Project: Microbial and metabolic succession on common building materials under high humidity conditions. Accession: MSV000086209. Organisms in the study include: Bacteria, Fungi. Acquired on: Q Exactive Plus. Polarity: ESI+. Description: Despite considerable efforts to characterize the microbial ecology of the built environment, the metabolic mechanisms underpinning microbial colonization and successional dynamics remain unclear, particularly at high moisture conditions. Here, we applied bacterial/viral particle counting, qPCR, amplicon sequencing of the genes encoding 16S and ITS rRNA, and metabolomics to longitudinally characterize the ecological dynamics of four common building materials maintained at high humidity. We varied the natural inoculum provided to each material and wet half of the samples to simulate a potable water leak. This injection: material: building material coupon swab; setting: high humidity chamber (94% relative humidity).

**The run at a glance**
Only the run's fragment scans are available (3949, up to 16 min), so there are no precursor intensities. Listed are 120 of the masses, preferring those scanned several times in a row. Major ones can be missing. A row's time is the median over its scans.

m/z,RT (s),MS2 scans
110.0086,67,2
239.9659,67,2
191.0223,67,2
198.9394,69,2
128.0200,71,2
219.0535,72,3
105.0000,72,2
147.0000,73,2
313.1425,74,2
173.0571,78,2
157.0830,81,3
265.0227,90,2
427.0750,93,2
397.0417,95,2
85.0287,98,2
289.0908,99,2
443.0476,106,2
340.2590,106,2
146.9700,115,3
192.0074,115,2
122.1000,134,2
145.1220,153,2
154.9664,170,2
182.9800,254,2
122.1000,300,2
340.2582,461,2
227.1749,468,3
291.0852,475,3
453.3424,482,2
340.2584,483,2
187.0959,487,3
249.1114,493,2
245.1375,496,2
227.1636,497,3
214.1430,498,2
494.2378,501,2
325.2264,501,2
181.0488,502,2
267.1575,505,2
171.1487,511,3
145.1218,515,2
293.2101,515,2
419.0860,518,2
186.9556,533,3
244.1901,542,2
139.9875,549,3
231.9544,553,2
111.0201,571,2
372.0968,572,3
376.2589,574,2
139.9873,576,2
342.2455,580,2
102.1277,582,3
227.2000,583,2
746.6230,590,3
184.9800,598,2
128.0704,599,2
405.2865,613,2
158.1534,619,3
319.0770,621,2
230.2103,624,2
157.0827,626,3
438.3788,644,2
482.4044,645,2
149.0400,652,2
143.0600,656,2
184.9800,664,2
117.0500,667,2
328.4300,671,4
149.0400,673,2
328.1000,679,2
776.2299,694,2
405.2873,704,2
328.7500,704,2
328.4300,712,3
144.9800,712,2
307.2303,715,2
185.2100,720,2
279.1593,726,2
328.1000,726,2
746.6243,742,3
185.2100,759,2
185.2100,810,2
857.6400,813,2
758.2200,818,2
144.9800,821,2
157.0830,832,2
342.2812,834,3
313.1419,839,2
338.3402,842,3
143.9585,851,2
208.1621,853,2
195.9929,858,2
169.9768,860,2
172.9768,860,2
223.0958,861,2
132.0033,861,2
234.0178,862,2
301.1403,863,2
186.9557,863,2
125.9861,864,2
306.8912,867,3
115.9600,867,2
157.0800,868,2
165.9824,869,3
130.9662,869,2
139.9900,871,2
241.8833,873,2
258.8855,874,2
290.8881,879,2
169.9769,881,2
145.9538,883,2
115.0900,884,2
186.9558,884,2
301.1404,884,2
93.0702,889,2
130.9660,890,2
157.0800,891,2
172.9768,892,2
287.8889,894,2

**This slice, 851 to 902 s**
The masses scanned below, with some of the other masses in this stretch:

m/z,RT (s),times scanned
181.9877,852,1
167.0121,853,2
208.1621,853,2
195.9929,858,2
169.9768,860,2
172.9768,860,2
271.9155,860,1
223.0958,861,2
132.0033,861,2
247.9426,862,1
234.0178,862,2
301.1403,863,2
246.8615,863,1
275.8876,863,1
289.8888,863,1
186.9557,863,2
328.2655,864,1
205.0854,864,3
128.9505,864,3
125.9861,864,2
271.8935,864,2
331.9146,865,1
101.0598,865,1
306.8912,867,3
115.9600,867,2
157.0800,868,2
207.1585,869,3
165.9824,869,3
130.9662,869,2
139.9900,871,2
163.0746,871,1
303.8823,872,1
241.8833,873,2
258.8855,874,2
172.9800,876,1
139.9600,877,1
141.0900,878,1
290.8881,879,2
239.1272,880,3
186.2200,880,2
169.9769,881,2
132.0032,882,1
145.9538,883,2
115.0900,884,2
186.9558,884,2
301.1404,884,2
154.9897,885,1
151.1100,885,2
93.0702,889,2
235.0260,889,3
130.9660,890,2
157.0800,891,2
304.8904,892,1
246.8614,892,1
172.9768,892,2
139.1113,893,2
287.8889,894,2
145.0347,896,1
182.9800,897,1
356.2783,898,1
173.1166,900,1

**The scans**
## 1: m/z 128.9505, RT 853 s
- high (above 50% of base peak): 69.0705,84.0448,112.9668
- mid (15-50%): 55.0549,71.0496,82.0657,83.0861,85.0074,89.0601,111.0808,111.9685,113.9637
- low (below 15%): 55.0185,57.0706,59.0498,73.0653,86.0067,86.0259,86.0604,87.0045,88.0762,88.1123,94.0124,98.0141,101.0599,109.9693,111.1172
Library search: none. No confident formula.

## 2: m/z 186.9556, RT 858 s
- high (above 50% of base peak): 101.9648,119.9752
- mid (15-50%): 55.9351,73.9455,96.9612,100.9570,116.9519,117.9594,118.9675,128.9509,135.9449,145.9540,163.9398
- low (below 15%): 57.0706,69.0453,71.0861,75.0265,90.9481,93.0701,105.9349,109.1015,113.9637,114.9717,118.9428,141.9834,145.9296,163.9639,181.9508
Reads as inorganic or metal-containing ion.

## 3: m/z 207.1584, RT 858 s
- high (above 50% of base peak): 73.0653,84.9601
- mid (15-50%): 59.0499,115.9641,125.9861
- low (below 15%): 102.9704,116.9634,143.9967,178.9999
Likely formula C10H22O4 ([M+H]+, ion C10H23O4+). Likely class: Organooxygen compounds.
Annotated peaks: 73.0653 = C4H9O+; 59.0499 = C3H7O+
Ranked candidates for C10H22O4 [M+H]+: COCC(C)OCC(C)OCC(C)O 29%; 2-[2-(2-methoxypropoxy)propoxy]propan-1-ol, COC(C)COC(C)COC(C)CO 11%; 2-[1-(1-methoxypropan-2-yloxy)propan-2-yloxy]propan-1-ol, COCC(C)OCC(C)OC(C)CO 4%; 1-[1-(2-methoxypropoxy)propan-2-yloxy]propan-2-ol, COC(C)COCC(C)OCC(C)O 4%; something else 52%

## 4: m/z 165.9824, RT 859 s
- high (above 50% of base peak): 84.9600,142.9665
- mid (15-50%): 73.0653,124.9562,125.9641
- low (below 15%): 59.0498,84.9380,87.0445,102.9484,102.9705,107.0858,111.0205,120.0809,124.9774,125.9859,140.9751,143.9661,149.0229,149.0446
Reads as inorganic or metal-containing ion.

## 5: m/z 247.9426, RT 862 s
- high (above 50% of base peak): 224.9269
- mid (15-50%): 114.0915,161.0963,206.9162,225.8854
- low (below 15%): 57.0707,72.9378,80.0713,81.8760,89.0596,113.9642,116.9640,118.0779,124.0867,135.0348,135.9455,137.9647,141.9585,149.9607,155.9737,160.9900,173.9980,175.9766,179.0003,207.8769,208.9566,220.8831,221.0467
Likely iron adduct ion: FeC6H8O5S+.

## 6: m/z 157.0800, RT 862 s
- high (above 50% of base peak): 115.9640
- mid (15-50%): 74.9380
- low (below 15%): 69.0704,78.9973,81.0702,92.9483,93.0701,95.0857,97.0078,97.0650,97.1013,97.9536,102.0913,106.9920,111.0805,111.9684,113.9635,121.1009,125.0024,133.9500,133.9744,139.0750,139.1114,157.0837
Reads as inorganic or metal-containing ion. A better scan would help confirm this.

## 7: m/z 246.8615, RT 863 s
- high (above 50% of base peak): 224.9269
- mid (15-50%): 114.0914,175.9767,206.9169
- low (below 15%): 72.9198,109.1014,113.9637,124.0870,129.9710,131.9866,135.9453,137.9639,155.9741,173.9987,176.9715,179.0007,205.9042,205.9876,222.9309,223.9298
Reads as inorganic or metal-containing ion.

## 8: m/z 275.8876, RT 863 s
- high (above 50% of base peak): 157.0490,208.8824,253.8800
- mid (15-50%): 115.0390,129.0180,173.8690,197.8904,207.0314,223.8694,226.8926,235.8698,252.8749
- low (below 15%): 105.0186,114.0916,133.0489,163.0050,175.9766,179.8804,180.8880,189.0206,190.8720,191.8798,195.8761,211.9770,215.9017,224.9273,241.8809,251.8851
Reads as inorganic or metal-containing ion.

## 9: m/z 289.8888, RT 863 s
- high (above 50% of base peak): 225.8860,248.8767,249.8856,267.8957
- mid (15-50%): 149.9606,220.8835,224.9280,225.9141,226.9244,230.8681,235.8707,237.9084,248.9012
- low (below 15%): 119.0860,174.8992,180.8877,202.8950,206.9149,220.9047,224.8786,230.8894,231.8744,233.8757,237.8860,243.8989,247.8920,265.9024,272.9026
Reads as inorganic or metal-containing ion. A better scan would help confirm this.

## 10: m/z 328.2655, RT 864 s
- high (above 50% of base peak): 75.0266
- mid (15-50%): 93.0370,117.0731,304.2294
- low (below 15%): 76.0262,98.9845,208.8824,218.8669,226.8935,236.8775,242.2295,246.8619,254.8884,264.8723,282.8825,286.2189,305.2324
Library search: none. Formula candidates: C19H38NOS+ 0.20. Losses from the precursor: C3H6 to 286.2189.

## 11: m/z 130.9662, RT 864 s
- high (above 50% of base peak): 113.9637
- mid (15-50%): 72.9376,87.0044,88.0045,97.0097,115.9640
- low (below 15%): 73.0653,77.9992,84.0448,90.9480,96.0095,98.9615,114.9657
Likely iron adduct ion: FeC2H5NO2+. A better scan would help confirm this.

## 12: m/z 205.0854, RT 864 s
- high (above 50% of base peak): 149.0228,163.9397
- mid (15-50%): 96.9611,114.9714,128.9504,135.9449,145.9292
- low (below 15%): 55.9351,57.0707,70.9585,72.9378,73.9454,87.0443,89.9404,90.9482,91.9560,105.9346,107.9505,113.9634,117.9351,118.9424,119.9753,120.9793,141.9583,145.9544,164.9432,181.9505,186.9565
Tentative composition C12H13O3+. Much of the strong signal is not assigned to this ion.

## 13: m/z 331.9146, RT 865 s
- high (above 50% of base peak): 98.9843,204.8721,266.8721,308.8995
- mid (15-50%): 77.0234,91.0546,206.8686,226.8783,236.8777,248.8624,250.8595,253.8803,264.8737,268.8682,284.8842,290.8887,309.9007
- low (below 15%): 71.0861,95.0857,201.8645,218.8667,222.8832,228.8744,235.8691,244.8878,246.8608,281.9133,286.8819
Reads as inorganic or metal-containing ion.

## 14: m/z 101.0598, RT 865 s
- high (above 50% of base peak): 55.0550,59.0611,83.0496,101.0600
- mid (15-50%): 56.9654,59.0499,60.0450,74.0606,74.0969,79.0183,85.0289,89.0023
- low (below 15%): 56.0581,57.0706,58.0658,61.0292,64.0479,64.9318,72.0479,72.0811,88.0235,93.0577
[M+H]+ of C5H8O2; probably 5-valerolactone, O=C1CCCCO1 or a near isomer.

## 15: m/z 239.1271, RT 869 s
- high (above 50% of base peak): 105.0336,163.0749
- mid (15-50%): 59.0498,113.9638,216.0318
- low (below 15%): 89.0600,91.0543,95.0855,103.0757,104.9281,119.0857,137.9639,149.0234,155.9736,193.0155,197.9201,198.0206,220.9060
Likely formula C13H18O4 ([M+H]+, ion C13H19O4+).
Annotated peaks: 163.0749 = C10H11O2+; 119.0857 = C9H11+; 105.0336 = C7H5O+; 103.0757 = C5H11O2+; 95.0855 = C7H11+; 91.0543 = C7H7+; 89.0600 = C4H9O2+; 59.0498 = C3H7O+
Ranked candidates for C13H18O4 [M+H]+: 2-[2-(2-methoxyethoxy)ethoxy]-1-phenylethanone, COCCOCCOCC(=O)c1ccccc1 14%; 1-(2-hydroxypropoxy)propan-2-yl benzoate, CC(O)COCC(C)OC(=O)c1ccccc1 9%; something else 77%

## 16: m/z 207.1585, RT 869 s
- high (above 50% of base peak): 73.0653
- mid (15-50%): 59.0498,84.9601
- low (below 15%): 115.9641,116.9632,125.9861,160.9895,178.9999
Likely formula C10H22O4 ([M+H]+, ion C10H23O4+). Likely class: Organooxygen compounds.
Annotated peaks: 73.0653 = C4H9O+; 59.0498 = C3H7O+
Ranked candidates for C10H22O4 [M+H]+: COCC(C)OCC(C)OCC(C)O 29%; 2-[2-(2-methoxypropoxy)propoxy]propan-1-ol, COC(C)COC(C)COC(C)CO 11%; 2-[1-(1-methoxypropan-2-yloxy)propan-2-yloxy]propan-1-ol, COCC(C)OCC(C)OC(C)CO 4%; 1-[1-(2-methoxypropoxy)propan-2-yloxy]propan-2-ol, COC(C)COCC(C)OCC(C)O 4%; something else 52%

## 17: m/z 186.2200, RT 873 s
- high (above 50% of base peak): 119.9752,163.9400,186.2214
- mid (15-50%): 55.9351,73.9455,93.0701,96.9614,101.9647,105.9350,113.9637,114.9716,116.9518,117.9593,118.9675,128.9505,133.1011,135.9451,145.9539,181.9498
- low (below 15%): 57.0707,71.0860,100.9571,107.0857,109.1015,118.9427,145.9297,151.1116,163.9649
Tentative composition C12H28N+. Much of the strong signal is not assigned to this ion.

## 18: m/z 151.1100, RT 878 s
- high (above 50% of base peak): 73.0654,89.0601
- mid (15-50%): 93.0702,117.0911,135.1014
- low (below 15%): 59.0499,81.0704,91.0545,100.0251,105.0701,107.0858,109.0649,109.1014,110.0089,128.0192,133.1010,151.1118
Composition C10H15O+; not identified further.
Annotated peaks: 151.1118 = precursor; 133.1010 = C10H13+; 109.1014 = C8H13+; 109.0649 = C7H9O+; 107.0858 = C8H11+; 105.0701 = C8H9+; 93.0702 = C7H9+; 81.0704 = C6H9+; 73.0654 = C4H9O+; 59.0499 = C3H7O+

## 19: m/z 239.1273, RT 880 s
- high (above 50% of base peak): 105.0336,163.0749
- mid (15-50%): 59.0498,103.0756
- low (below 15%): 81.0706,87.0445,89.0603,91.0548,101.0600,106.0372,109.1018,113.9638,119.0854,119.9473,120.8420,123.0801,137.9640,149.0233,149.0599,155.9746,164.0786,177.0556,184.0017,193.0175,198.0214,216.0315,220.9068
Likely formula C13H18O4 ([M+H]+, ion C13H19O4+).
Annotated peaks: 163.0749 = C10H11O2+; 149.0599 = C9H9O2+; 105.0336 = C7H5O+; 103.0756 = C5H11O2+; 101.0600 = C5H9O2+; 91.0548 = C7H7+; 59.0498 = C3H7O+
Ranked candidates for C13H18O4 [M+H]+: 2-[2-(2-methoxyethoxy)ethoxy]-1-phenylethanone, COCCOCCOCC(=O)c1ccccc1 14%; 1-(2-hydroxypropoxy)propan-2-yl benzoate, CC(O)COCC(C)OC(=O)c1ccccc1 9%; something else 77%

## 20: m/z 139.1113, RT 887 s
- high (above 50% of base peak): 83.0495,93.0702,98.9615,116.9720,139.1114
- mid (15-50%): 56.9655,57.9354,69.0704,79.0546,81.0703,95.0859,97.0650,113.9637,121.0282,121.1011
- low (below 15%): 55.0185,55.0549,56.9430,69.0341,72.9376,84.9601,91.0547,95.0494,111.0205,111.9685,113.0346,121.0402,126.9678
Composition C9H15O+; not identified further.
Annotated peaks: 139.1114 = precursor; 121.1011 = C9H13+; 97.0650 = C6H9O+; 95.0859 = C7H11+; 95.0494 = C6H7O+; 93.0702 = C7H9+; 83.0495 = C5H7O+; 81.0703 = C6H9+; 79.0546 = C6H7+; 69.0704 = C5H9+; 69.0341 = C4H5O+; 55.0549 = C4H7+
Ranked candidates for C9H14O [M+H]+: 2,4-Nonadienal, CCCCC=CC=CC=O 9%; Isophorone, CC1=CC(=O)CC(C)(C)C1 9%; CC(C)C1C=CC(=O)CC1 4%; something else 78%

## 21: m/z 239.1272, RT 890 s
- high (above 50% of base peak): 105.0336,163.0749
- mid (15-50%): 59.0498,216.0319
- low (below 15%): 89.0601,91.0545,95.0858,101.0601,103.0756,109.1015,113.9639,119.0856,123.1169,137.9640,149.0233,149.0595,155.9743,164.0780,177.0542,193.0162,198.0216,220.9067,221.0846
Likely formula C13H18O4 ([M+H]+, ion C13H19O4+).
Annotated peaks: 163.0749 = C10H11O2+; 149.0595 = C9H9O2+; 105.0336 = C7H5O+; 103.0756 = C5H11O2+; 91.0545 = C7H7+; 59.0498 = C3H7O+
Ranked candidates for C13H18O4 [M+H]+: 2-[2-(2-methoxyethoxy)ethoxy]-1-phenylethanone, COCCOCCOCC(=O)c1ccccc1 14%; 1-(2-hydroxypropoxy)propan-2-yl benzoate, CC(O)COCC(C)OC(=O)c1ccccc1 9%; something else 77%

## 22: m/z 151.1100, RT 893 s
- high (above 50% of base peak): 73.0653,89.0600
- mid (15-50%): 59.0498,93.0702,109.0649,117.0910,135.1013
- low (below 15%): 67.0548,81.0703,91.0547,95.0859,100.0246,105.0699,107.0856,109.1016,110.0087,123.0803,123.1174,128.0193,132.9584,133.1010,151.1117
Composition C10H15O+; not identified further.
Annotated peaks: 151.1117 = precursor; 133.1010 = C10H13+; 109.0649 = C7H9O+; 107.0856 = C8H11+; 105.0699 = C8H9+; 93.0702 = C7H9+; 81.0703 = C6H9+; 73.0653 = C4H9O+; 59.0498 = C3H7O+

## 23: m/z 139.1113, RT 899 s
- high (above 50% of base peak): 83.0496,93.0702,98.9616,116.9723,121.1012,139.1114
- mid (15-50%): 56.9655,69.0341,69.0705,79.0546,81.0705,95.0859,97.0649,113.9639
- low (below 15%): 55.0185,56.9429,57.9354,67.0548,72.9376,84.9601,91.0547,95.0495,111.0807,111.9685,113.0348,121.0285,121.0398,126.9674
Composition C9H15O+; not identified further.
Annotated peaks: 139.1114 = precursor; 121.1012 = C9H13+; 111.0807 = C7H11O+; 97.0649 = C6H9O+; 95.0859 = C7H11+; 95.0495 = C6H7O+; 93.0702 = C7H9+; 91.0547 = C7H7+; 83.0496 = C5H7O+; 81.0705 = C6H9+; 79.0546 = C6H7+; 69.0705 = C5H9+; 69.0341 = C4H5O+; 67.0548 = C5H7+; 55.0185 = C3H3O+
Ranked candidates for C9H14O [M+H]+: 2,4-Nonadienal, CCCCC=CC=CC=O 9%; Isophorone, CC1=CC(=O)CC(C)(C)C1 9%; CC(C)C1C=CC(=O)CC1 4%; something else 78%

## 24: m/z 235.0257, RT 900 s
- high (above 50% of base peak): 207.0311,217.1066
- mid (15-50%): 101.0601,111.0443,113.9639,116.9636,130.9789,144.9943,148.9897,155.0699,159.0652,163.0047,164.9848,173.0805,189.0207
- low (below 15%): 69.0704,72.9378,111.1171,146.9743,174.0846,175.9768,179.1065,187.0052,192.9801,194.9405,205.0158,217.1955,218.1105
Likely iron adduct ion: FeC7H15O5+.

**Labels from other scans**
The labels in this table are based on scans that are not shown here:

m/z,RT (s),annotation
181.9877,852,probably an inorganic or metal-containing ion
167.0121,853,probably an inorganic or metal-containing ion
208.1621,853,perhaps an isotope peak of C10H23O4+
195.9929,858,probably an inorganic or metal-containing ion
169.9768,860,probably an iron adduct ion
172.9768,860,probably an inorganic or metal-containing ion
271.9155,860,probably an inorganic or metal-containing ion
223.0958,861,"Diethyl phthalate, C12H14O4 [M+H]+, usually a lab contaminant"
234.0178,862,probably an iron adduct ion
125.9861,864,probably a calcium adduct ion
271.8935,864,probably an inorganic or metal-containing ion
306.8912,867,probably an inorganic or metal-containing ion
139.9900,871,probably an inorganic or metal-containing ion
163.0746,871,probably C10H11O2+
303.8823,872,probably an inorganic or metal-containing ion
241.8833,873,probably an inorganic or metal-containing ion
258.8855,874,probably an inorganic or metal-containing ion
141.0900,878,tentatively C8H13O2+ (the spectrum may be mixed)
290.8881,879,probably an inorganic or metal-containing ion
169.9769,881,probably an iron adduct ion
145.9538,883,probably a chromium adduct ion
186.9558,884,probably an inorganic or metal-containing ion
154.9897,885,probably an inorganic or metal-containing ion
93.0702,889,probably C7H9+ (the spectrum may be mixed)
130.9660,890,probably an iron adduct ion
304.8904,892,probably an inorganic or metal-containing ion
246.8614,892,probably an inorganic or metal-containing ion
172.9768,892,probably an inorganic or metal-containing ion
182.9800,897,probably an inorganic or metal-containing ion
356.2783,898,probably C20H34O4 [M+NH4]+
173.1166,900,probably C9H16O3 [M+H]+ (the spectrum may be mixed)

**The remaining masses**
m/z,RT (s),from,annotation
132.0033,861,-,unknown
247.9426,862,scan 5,probably an iron adduct ion
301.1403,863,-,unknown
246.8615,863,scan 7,probably an inorganic or metal-containing ion
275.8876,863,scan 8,probably an inorganic or metal-containing ion
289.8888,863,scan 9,probably an inorganic or metal-containing ion
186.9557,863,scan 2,probably an inorganic or metal-containing ion
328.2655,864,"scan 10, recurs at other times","unknown (perhaps background, or a peak's tail)"
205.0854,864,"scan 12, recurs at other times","tentatively C12H13O3+ (the spectrum may be mixed) (perhaps background, or a peak's tail)"
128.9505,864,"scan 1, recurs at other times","unknown (perhaps background, or a peak's tail)"
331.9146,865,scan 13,probably an inorganic or metal-containing ion
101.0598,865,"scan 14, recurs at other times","likely 5-valerolactone or an isomer, C5H8O2 [M+H]+ (perhaps background, or a peak's tail)"
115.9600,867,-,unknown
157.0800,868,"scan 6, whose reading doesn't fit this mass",unknown
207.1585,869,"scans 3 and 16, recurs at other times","probably C10H22O4 [M+H]+ (perhaps background, or a peak's tail)"
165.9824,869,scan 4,probably an inorganic or metal-containing ion
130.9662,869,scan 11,probably an iron adduct ion
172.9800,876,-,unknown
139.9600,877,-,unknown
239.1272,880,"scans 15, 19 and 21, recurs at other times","probably C13H18O4 [M+H]+ (perhaps background, or a peak's tail)"
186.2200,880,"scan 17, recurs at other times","tentatively C12H28N+ (the spectrum may be mixed) (perhaps background, or a peak's tail)"
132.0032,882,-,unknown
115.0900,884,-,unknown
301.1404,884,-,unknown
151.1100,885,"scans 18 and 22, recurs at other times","C10H15O+ (perhaps background, or a peak's tail)"
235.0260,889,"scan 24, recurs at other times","probably an iron adduct ion (perhaps background, or a peak's tail)"
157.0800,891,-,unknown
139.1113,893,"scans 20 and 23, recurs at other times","C9H15O+ (perhaps background, or a peak's tail)"
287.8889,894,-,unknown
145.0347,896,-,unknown